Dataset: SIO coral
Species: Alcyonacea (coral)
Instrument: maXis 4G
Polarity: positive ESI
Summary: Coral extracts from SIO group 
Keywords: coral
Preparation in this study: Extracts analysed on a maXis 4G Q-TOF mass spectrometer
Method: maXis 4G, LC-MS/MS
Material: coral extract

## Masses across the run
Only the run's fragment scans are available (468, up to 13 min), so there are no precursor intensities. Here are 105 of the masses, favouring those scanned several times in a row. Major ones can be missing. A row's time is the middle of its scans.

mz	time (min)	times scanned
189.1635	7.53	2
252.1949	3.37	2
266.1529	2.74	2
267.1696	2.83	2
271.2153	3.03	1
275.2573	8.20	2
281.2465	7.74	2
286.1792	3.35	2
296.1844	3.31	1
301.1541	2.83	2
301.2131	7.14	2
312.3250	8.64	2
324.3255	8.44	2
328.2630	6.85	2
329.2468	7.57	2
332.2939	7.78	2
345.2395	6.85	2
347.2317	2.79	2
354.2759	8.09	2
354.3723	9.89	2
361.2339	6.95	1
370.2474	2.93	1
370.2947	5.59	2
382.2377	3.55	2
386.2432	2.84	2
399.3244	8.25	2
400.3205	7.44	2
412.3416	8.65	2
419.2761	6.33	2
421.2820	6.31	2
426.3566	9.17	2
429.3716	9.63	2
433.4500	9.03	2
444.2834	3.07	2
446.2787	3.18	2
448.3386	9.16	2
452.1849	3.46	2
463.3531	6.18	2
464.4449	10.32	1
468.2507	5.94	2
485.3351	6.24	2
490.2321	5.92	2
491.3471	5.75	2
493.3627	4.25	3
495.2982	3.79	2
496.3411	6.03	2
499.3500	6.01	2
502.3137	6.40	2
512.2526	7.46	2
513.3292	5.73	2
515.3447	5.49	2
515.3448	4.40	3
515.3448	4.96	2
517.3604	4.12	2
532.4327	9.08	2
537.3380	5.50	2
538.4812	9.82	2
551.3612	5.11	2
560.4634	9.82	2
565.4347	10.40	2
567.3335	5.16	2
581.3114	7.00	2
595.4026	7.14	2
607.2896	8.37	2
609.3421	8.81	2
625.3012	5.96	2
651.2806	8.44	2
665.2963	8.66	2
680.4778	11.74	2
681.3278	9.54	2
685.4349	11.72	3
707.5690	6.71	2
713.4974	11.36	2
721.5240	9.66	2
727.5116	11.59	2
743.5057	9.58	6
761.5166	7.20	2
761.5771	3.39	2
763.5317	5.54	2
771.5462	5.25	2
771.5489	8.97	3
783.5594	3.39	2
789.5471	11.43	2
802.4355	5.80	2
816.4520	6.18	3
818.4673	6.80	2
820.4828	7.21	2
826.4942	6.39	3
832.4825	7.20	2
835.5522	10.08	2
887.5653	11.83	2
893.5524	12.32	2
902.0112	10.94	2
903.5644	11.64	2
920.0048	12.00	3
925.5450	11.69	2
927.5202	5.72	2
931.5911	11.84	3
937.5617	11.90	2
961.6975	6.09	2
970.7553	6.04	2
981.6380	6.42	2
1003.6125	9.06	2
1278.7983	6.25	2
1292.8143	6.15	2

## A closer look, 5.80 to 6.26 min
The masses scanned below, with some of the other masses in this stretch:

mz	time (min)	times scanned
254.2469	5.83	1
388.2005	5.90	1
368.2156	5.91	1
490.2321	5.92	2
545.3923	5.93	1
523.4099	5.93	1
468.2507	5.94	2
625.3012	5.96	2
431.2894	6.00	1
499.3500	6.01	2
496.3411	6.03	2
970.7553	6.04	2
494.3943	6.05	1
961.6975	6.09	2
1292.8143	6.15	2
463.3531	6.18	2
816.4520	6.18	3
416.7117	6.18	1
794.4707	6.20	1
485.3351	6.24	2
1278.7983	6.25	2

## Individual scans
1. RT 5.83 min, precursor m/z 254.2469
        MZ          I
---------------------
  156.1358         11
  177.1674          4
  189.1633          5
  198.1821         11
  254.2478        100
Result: Best ion formula, uncertain: C16H32NO+.

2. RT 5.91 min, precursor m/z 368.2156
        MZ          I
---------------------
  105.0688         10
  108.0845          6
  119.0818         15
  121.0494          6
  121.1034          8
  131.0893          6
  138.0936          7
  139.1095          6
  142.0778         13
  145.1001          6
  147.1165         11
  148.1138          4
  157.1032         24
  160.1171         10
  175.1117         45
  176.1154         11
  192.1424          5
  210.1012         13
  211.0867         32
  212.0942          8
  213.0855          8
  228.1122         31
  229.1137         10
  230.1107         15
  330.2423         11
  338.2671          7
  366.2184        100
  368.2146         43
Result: Low-mass fragments fit 147.1165 C11H15+, 145.1001 C11H13+, 105.0688 C8H9+. Formula: undetermined. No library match.

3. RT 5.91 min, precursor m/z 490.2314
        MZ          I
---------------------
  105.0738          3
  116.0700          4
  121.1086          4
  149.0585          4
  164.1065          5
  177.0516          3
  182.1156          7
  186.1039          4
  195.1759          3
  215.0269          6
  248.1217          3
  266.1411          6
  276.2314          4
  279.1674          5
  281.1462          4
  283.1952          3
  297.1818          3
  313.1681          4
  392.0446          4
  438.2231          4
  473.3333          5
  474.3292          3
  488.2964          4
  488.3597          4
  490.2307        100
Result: Best ion formula, uncertain: C25H38ClNNaO5+. This ion alone may not settle the call.

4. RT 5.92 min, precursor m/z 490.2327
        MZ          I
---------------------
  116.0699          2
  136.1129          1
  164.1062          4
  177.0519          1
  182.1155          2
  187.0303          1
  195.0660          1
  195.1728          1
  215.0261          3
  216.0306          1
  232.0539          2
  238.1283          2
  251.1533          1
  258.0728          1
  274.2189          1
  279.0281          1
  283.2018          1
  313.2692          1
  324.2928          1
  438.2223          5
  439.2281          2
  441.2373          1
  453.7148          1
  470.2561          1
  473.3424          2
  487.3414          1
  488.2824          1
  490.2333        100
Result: Best ion formula, uncertain: C25H38ClNNaO5+. This ion alone may not settle the call.

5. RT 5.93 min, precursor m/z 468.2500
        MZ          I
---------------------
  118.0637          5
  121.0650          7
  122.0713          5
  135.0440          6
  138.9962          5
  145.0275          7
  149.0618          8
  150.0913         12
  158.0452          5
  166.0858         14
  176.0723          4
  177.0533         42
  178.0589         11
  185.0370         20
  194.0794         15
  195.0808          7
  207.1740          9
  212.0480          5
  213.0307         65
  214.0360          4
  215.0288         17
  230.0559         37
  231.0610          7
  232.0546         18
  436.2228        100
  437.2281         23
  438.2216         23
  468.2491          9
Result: [M+H]+ of C25H38ClNO5; a weak lead is Malyngamide T, CCCCCCCC(CC=CCCC(=O)NCC(=CCl)Cc1cc(OC)cc(=O)o1)OC or something close to it.
Peaks:
  m/z 121.0650 C8H9O+
  m/z 135.0440 C8H7O2+
  m/z 145.0275 C9H5O2+
  m/z 150.0913 C9H12NO+
  m/z 158.0452 C6H8NO4+
  m/z 166.0858 C9H12NO2+
  m/z 177.0533 C10H9O3+
  m/z 207.1740 C14H23O+
  m/z 213.0307 C10H10ClO3+
  m/z 230.0559 C10H13ClNO3+
  m/z 436.2228 C24H35ClNO4+ (loss of CH4O)
  m/z 468.2491 precursor
Ranked candidates for C25H38ClNO5 [M+H]+:
  Malyngamide T, CCCCCCCC(CC=CCCC(=O)NCC(=CCl)Cc1cc(OC)cc(=O)o1)OC, p=0.34
  none of these, p=0.66

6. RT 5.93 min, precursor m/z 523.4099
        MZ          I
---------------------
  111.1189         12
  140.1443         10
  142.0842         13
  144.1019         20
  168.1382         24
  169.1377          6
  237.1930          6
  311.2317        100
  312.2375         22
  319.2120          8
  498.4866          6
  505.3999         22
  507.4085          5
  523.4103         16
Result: Best ion formula, uncertain: C30H55N2O5+.
Peaks:
  m/z 144.1019 C7H14NO2+
  m/z 168.1382 C10H18NO+
  m/z 311.2317 C17H31N2O3+
  m/z 505.3999 C30H53N2O4+ (loss of H2O)
  m/z 523.4103 precursor

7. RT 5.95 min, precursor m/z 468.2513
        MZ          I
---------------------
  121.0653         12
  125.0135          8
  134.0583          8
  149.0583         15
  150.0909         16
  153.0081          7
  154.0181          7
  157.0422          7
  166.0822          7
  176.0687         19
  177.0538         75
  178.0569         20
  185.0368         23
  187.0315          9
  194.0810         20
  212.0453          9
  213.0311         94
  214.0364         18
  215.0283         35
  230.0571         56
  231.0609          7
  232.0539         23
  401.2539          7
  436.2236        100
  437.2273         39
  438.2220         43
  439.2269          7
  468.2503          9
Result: [M+H]+ of C25H38ClNO5; a weak lead is Malyngamide T, CCCCCCCC(CC=CCCC(=O)NCC(=CCl)Cc1cc(OC)cc(=O)o1)OC or something close to it.
Peaks:
  m/z 121.0653 C8H9O+
  m/z 149.0583 C9H9O2+
  m/z 150.0909 C9H12NO+
  m/z 177.0538 C10H9O3+
  m/z 194.0810 C10H12NO3+
  m/z 213.0311 C10H10ClO3+
  m/z 230.0571 C10H13ClNO3+
  m/z 436.2236 C24H35ClNO4+ (loss of CH4O)
  m/z 468.2503 precursor
Ranked candidates for C25H38ClNO5 [M+H]+:
  Malyngamide T, CCCCCCCC(CC=CCCC(=O)NCC(=CCl)Cc1cc(OC)cc(=O)o1)OC, p=0.34
  none of these, p=0.66

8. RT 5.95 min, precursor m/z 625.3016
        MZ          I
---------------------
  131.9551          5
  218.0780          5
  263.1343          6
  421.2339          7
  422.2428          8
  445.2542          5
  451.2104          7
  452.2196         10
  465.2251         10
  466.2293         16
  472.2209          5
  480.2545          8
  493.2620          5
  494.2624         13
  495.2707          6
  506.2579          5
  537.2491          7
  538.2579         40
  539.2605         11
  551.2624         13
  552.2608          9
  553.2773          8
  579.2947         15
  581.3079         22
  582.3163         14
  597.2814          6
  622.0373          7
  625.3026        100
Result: C36H41N4O6+; most likely C36H40N4O6 as [M+H]+. No structure assigned. Likely class: Tetrapyrroles and derivatives.
Peaks:
  m/z 263.1343 C9H19N4O5+
  m/z 422.2428 C25H32N3O3+
  m/z 445.2542 C24H35N3O5+•
  m/z 452.2196 C30H30NO3+ (loss of C6H11N3O3)
  m/z 472.2209 C28H30N3O4+ (loss of C8H11NO2)
  m/z 480.2545 C35H32N2+•
  m/z 493.2620 C33H35NO3+•
  m/z 494.2624 C28H36N3O5+ (loss of C8H5NO)
  m/z 537.2491 C32H33N4O4+ (loss of C4H8O2)
  m/z 538.2579 C34H36NO5+ (loss of C2H5N3O)
  m/z 551.2624 C33H35N4O4+ (loss of C3H6O2)
  m/z 552.2608 C34H36N2O5+•
  m/z 553.2773 C33H37N4O4+ (loss of C3H4O2)
  m/z 579.2947 C35H39N4O4+ (loss of CH2O2)
  m/z 581.3079 C35H41N4O4+ (loss of CO2)
  m/z 597.2814 C35H39N3O6+•
  m/z 625.3026 precursor

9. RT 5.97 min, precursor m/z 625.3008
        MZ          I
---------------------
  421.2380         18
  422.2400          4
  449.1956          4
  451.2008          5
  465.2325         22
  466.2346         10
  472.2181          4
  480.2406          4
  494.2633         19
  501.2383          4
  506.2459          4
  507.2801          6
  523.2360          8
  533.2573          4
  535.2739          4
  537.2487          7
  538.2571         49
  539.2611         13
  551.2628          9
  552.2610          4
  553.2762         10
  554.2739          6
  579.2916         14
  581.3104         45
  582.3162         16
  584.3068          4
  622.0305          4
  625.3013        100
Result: C36H41N4O6+; most likely C36H40N4O6 as [M+H]+. No structure assigned.
Peaks:
  m/z 451.2008 C29H27N2O3+ (loss of C7H14N2O3)
  m/z 465.2325 C34H29N2+
  m/z 480.2406 C34H30N3+
  m/z 494.2633 C28H36N3O5+ (loss of C8H5NO)
  m/z 523.2360 C33H33NO5+•
  m/z 537.2487 C32H33N4O4+ (loss of C4H8O2)
  m/z 538.2571 C34H36NO5+ (loss of C2H5N3O)
  m/z 551.2628 C33H35N4O4+ (loss of C3H6O2)
  m/z 553.2762 C33H37N4O4+ (loss of C3H4O2)
  m/z 554.2739 C34H38N2O5+•
  m/z 579.2916 C35H39N4O4+ (loss of CH2O2)
  m/z 581.3104 C35H41N4O4+ (loss of CO2)
  m/z 625.3013 precursor

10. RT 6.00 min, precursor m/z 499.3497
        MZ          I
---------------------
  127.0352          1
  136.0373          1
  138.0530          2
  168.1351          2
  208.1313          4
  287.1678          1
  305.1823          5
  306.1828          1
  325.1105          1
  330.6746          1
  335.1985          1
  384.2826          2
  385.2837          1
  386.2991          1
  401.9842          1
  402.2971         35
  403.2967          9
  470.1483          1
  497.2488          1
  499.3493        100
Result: C28H48N2NaO4+; most likely C28H48N2O4 as [M+Na]+. No structure assigned.
Peaks:
  m/z 138.0530 C5H9NNaO2+
  m/z 168.1351 C8H19NNaO+
  m/z 208.1313 C10H19NNaO2+
  m/z 305.1823 C15H26N2NaO3+ (loss of C13H22O)
  m/z 499.3493 precursor

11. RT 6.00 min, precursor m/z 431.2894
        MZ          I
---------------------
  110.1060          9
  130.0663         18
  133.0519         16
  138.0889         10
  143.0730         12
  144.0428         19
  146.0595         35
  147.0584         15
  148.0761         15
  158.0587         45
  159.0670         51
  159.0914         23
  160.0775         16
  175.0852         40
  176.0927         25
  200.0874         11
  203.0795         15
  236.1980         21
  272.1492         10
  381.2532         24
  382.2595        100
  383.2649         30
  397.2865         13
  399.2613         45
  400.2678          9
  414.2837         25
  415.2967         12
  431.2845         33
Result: Best ion formula, uncertain: C25H39N2O4+.
Peaks:
  m/z 133.0519 C8H7NO+•
  m/z 143.0730 C10H9N+•
  m/z 146.0595 C9H8NO+
  m/z 148.0761 C9H10NO+
  m/z 158.0587 C10H8NO+
  m/z 159.0670 C10H9NO+•
  m/z 159.0914 C10H11N2+
  m/z 175.0852 C10H11N2O+
  m/z 381.2532 C24H33N2O2+
  m/z 382.2595 C24H34N2O2+•
  m/z 399.2613 C24H35N2O3+ (loss of CH4O)
  m/z 431.2845 precursor

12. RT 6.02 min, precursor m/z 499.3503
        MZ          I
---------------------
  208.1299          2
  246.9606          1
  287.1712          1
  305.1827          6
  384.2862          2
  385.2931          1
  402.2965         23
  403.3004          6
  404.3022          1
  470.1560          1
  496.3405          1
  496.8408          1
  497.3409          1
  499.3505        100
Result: C28H48N2NaO4+; most likely C28H48N2O4 as [M+Na]+. No structure assigned.
Peaks:
  m/z 208.1299 C10H19NNaO2+
  m/z 287.1712 C15H24N2NaO2+
  m/z 305.1827 C15H26N2NaO3+ (loss of C13H22O)
  m/z 384.2862 C23H39NNaO2+ (loss of C5H9NO2)
  m/z 402.2965 C23H41NNaO3+ (loss of C5H7NO)
  m/z 499.3505 precursor

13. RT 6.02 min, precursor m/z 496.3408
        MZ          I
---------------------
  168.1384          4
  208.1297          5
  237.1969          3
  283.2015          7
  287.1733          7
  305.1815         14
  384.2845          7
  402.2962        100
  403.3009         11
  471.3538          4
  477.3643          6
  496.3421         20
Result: Candidate ion formulas, none certain: C24H51NO7P+ 0.09. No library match.

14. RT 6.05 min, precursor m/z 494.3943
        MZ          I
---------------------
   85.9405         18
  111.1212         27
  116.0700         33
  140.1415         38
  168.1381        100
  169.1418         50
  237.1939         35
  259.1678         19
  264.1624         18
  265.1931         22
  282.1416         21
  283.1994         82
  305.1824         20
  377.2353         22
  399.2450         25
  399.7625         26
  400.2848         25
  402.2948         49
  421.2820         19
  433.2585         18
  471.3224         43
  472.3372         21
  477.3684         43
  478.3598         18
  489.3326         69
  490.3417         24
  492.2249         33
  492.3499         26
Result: Appears at about the same time as scan 10, and together they fit one molecule, C28H48N2O4, as [M+Na]+ there and [M+NH4]+ here. The ion is then C28H52N3O4+.

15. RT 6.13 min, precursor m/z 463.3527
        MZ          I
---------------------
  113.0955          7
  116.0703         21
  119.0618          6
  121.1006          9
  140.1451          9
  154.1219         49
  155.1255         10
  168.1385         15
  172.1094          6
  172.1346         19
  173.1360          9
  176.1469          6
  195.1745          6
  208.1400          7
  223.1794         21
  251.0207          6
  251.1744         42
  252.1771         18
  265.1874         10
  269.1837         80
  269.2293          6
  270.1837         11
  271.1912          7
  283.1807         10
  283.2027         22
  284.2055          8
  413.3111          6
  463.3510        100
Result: Best ion formula, uncertain: C27H47N2O4+.
Peaks:
  m/z 113.0955 C7H13O+
  m/z 116.0703 C5H10NO2+
  m/z 121.1006 C9H13+
  m/z 154.1219 C9H16NO+
  m/z 168.1385 C10H18NO+
  m/z 195.1745 C13H23O+
  m/z 223.1794 C13H23N2O+
  m/z 251.1744 C14H23N2O2+
  m/z 269.1837 C14H25N2O3+ (loss of C13H22O)
  m/z 463.3510 precursor

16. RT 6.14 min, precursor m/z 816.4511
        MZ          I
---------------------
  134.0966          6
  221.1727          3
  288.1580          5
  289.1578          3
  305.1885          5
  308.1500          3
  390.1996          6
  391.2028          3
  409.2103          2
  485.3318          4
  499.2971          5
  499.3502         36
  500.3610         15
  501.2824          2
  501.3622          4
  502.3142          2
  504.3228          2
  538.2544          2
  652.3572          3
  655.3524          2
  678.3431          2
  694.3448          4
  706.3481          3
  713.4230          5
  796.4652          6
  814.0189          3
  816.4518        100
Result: Best ion formula, uncertain: C43H63N5NaO9+. This ion alone may not settle the call.
Peaks:
  m/z 134.0966 C9H12N+
  m/z 221.1727 C10H22N4Na+
  m/z 288.1580 C17H22NO3+
  m/z 289.1578 C21H21O+
  m/z 305.1885 C22H25O+
  m/z 308.1500 C17H18N5O+
  m/z 655.3524 C34H52N2NaO9+ (loss of C9H11N3)
  m/z 678.3431 C34H49N5NaO8+ (loss of C9H14O)
  m/z 694.3448 C36H48N5O9+ (loss of C7H15Na)
  m/z 816.4518 precursor

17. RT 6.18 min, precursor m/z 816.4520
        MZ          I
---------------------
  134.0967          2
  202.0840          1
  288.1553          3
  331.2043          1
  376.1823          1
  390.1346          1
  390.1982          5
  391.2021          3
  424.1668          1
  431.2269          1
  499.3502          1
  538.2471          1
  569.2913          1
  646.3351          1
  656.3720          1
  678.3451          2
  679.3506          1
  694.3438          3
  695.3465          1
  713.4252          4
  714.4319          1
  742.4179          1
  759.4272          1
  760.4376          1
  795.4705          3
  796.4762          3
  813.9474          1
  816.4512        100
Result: Best ion formula, uncertain: C43H63N5NaO9+. This ion alone may not settle the call.
Peaks:
  m/z 134.0967 C9H12N+
  m/z 331.2043 C24H27O+
  m/z 390.1346 C24H16N5O+
  m/z 569.2913 C28H42N4NaO7+
  m/z 742.4179 C42H56N5O7+
  m/z 816.4512 precursor

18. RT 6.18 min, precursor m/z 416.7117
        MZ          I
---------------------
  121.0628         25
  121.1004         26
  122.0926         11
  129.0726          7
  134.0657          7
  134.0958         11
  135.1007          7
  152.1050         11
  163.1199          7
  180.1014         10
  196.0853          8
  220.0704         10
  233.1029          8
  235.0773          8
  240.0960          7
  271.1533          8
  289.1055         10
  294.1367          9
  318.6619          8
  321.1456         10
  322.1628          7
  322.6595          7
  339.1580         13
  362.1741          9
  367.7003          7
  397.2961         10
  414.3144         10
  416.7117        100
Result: Low-mass fragments fit 135.1007 C6H15O3+, 134.0958 C9H12N+, 121.1004 C9H13+. Formula: undetermined. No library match.

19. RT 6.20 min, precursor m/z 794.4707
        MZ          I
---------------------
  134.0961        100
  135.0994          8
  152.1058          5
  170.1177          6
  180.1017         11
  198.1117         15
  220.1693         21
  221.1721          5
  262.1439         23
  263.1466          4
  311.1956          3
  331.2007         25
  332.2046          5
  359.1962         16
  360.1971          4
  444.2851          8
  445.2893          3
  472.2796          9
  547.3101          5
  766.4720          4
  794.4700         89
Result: C43H64N5O9+; most likely C43H63N5O9 as [M+H]+. No structure assigned. Likely class: Peptidomimetics.
Peaks:
  m/z 134.0961 C9H12N+
  m/z 152.1058 C9H14NO+
  m/z 170.1177 C9H16NO2+
  m/z 180.1017 C10H14NO2+
  m/z 198.1117 C10H16NO3+
  m/z 220.1693 C14H22NO+
  m/z 262.1439 C15H20NO3+
  m/z 331.2007 C19H27N2O3+
  m/z 359.1962 C20H27N2O4+
  m/z 444.2851 C25H38N3O4+
  m/z 472.2796 C26H38N3O5+
  m/z 547.3101 C28H43N4O7+
  m/z 794.4700 precursor
Ranked candidates for C43H63N5O9 [M+H]+:
  Pitipeptolide E, C#CCCCC1OC(=O)CNC(=O)C(C(C)CC)NC(=O)C2CCCN2C(=O)C(C(C)C)OC(=O)C(Cc2ccccc2)N(C)C(=O)C(C(C)C)NC(=O)C1(C)C, p=0.20
  Dudawalamide C, C#CCCCC1OC(=O)CNC(=O)C(Cc2ccccc2)N(C)C(=O)C2CCCN2C(=O)C(C(C)C)OC(=O)C(C(C)C)N(C)C(=O)C(C(C)C)NC(=O)C1(C)C, p=0.11
  Pitipeptolide F, C#CCCCC1OC(=O)CNC(=O)C(C(C)C)NC(=O)C2CCCN2C(=O)C(C(C)CC)OC(=O)C(Cc2ccccc2)N(C)C(=O)C(C(C)C)NC(=O)C1(C)C, p=0.03
  none of these, p=0.66

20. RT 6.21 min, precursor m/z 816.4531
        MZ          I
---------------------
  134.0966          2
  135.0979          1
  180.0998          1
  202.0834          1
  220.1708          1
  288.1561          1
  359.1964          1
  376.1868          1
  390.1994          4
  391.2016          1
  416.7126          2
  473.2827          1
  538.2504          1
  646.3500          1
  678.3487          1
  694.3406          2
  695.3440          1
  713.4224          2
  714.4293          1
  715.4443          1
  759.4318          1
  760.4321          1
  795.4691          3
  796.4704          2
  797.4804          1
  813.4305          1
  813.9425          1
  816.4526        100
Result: Elutes with scan 19, and the two masses fit one molecule, C43H63N5O9, as [M+H]+ there and [M+Na]+ here. The ion is then C43H63N5NaO9+.
Peaks:
  m/z 134.0966 C9H12N+
  m/z 202.0834 C10H13NNaO2+
  m/z 288.1561 C15H23NNaO3+
  m/z 715.4443 C42H59N4O6+ (loss of CH4NNaO3)
  m/z 760.4321 C41H61N4NaO8+•
  m/z 816.4526 precursor

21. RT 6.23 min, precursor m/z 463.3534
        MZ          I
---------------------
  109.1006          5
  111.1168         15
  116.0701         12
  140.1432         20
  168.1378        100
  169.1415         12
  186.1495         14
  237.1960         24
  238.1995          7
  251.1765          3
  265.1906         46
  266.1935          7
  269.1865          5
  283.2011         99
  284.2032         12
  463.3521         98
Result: Best ion formula, uncertain: C27H47N2O4+. This ion alone may not settle the call.
Peaks:
  m/z 109.1006 C8H13+
  m/z 111.1168 C8H15+
  m/z 116.0701 C5H10NO2+
  m/z 140.1432 C9H18N+
  m/z 168.1378 C10H18NO+
  m/z 237.1960 C14H25N2O+
  m/z 265.1906 C15H25N2O2+ (loss of C12H22O2)
  m/z 269.1865 C14H25N2O3+ (loss of C13H22O)
  m/z 283.2011 C15H27N2O3+ (loss of C12H20O)
  m/z 463.3521 precursor

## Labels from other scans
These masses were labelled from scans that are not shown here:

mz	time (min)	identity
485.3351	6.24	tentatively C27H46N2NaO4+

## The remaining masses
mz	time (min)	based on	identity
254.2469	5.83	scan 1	tentatively C16H32NO+
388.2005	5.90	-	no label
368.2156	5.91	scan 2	no label
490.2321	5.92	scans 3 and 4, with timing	probably [M+Na]+ of the molecule that gives 468.2507 (tentatively Malyngamide T or an isomer)
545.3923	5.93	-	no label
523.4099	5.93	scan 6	tentatively C30H55N2O5+
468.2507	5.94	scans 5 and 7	tentatively Malyngamide T or an isomer, C25H38ClNO5 [M+H]+
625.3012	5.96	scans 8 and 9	probably C36H40N4O6 [M+H]+
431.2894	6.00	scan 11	tentatively C25H39N2O4+
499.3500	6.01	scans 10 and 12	probably C28H48N2O4 [M+Na]+
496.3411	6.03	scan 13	no label
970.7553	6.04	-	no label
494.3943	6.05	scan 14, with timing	probably [M+NH4]+ of the molecule that gives 499.3500 (C28H48N2O4)
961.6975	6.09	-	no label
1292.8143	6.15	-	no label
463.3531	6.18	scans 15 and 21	tentatively C27H47N2O4+
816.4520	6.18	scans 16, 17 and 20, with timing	probably [M+Na]+ of the molecule that gives 794.4707 (C43H63N5O9)
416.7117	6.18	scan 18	no label
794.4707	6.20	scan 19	probably C43H63N5O9 [M+H]+
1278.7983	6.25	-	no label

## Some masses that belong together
- At 5.94 min, 2 masses probably come from one molecule, tentatively Malyngamide T or an isomer (C25H38ClNO5): 468.2507 [M+H]+ and 490.2321 [M+Na]+.
- At 6.01 min, 2 masses probably come from one molecule, C28H48N2O4: 499.3500 [M+Na]+ and 494.3943 [M+NH4]+.
- At 6.20 min, 2 masses probably come from one molecule, C43H63N5O9: 794.4707 [M+H]+ and 816.4520 [M+Na]+.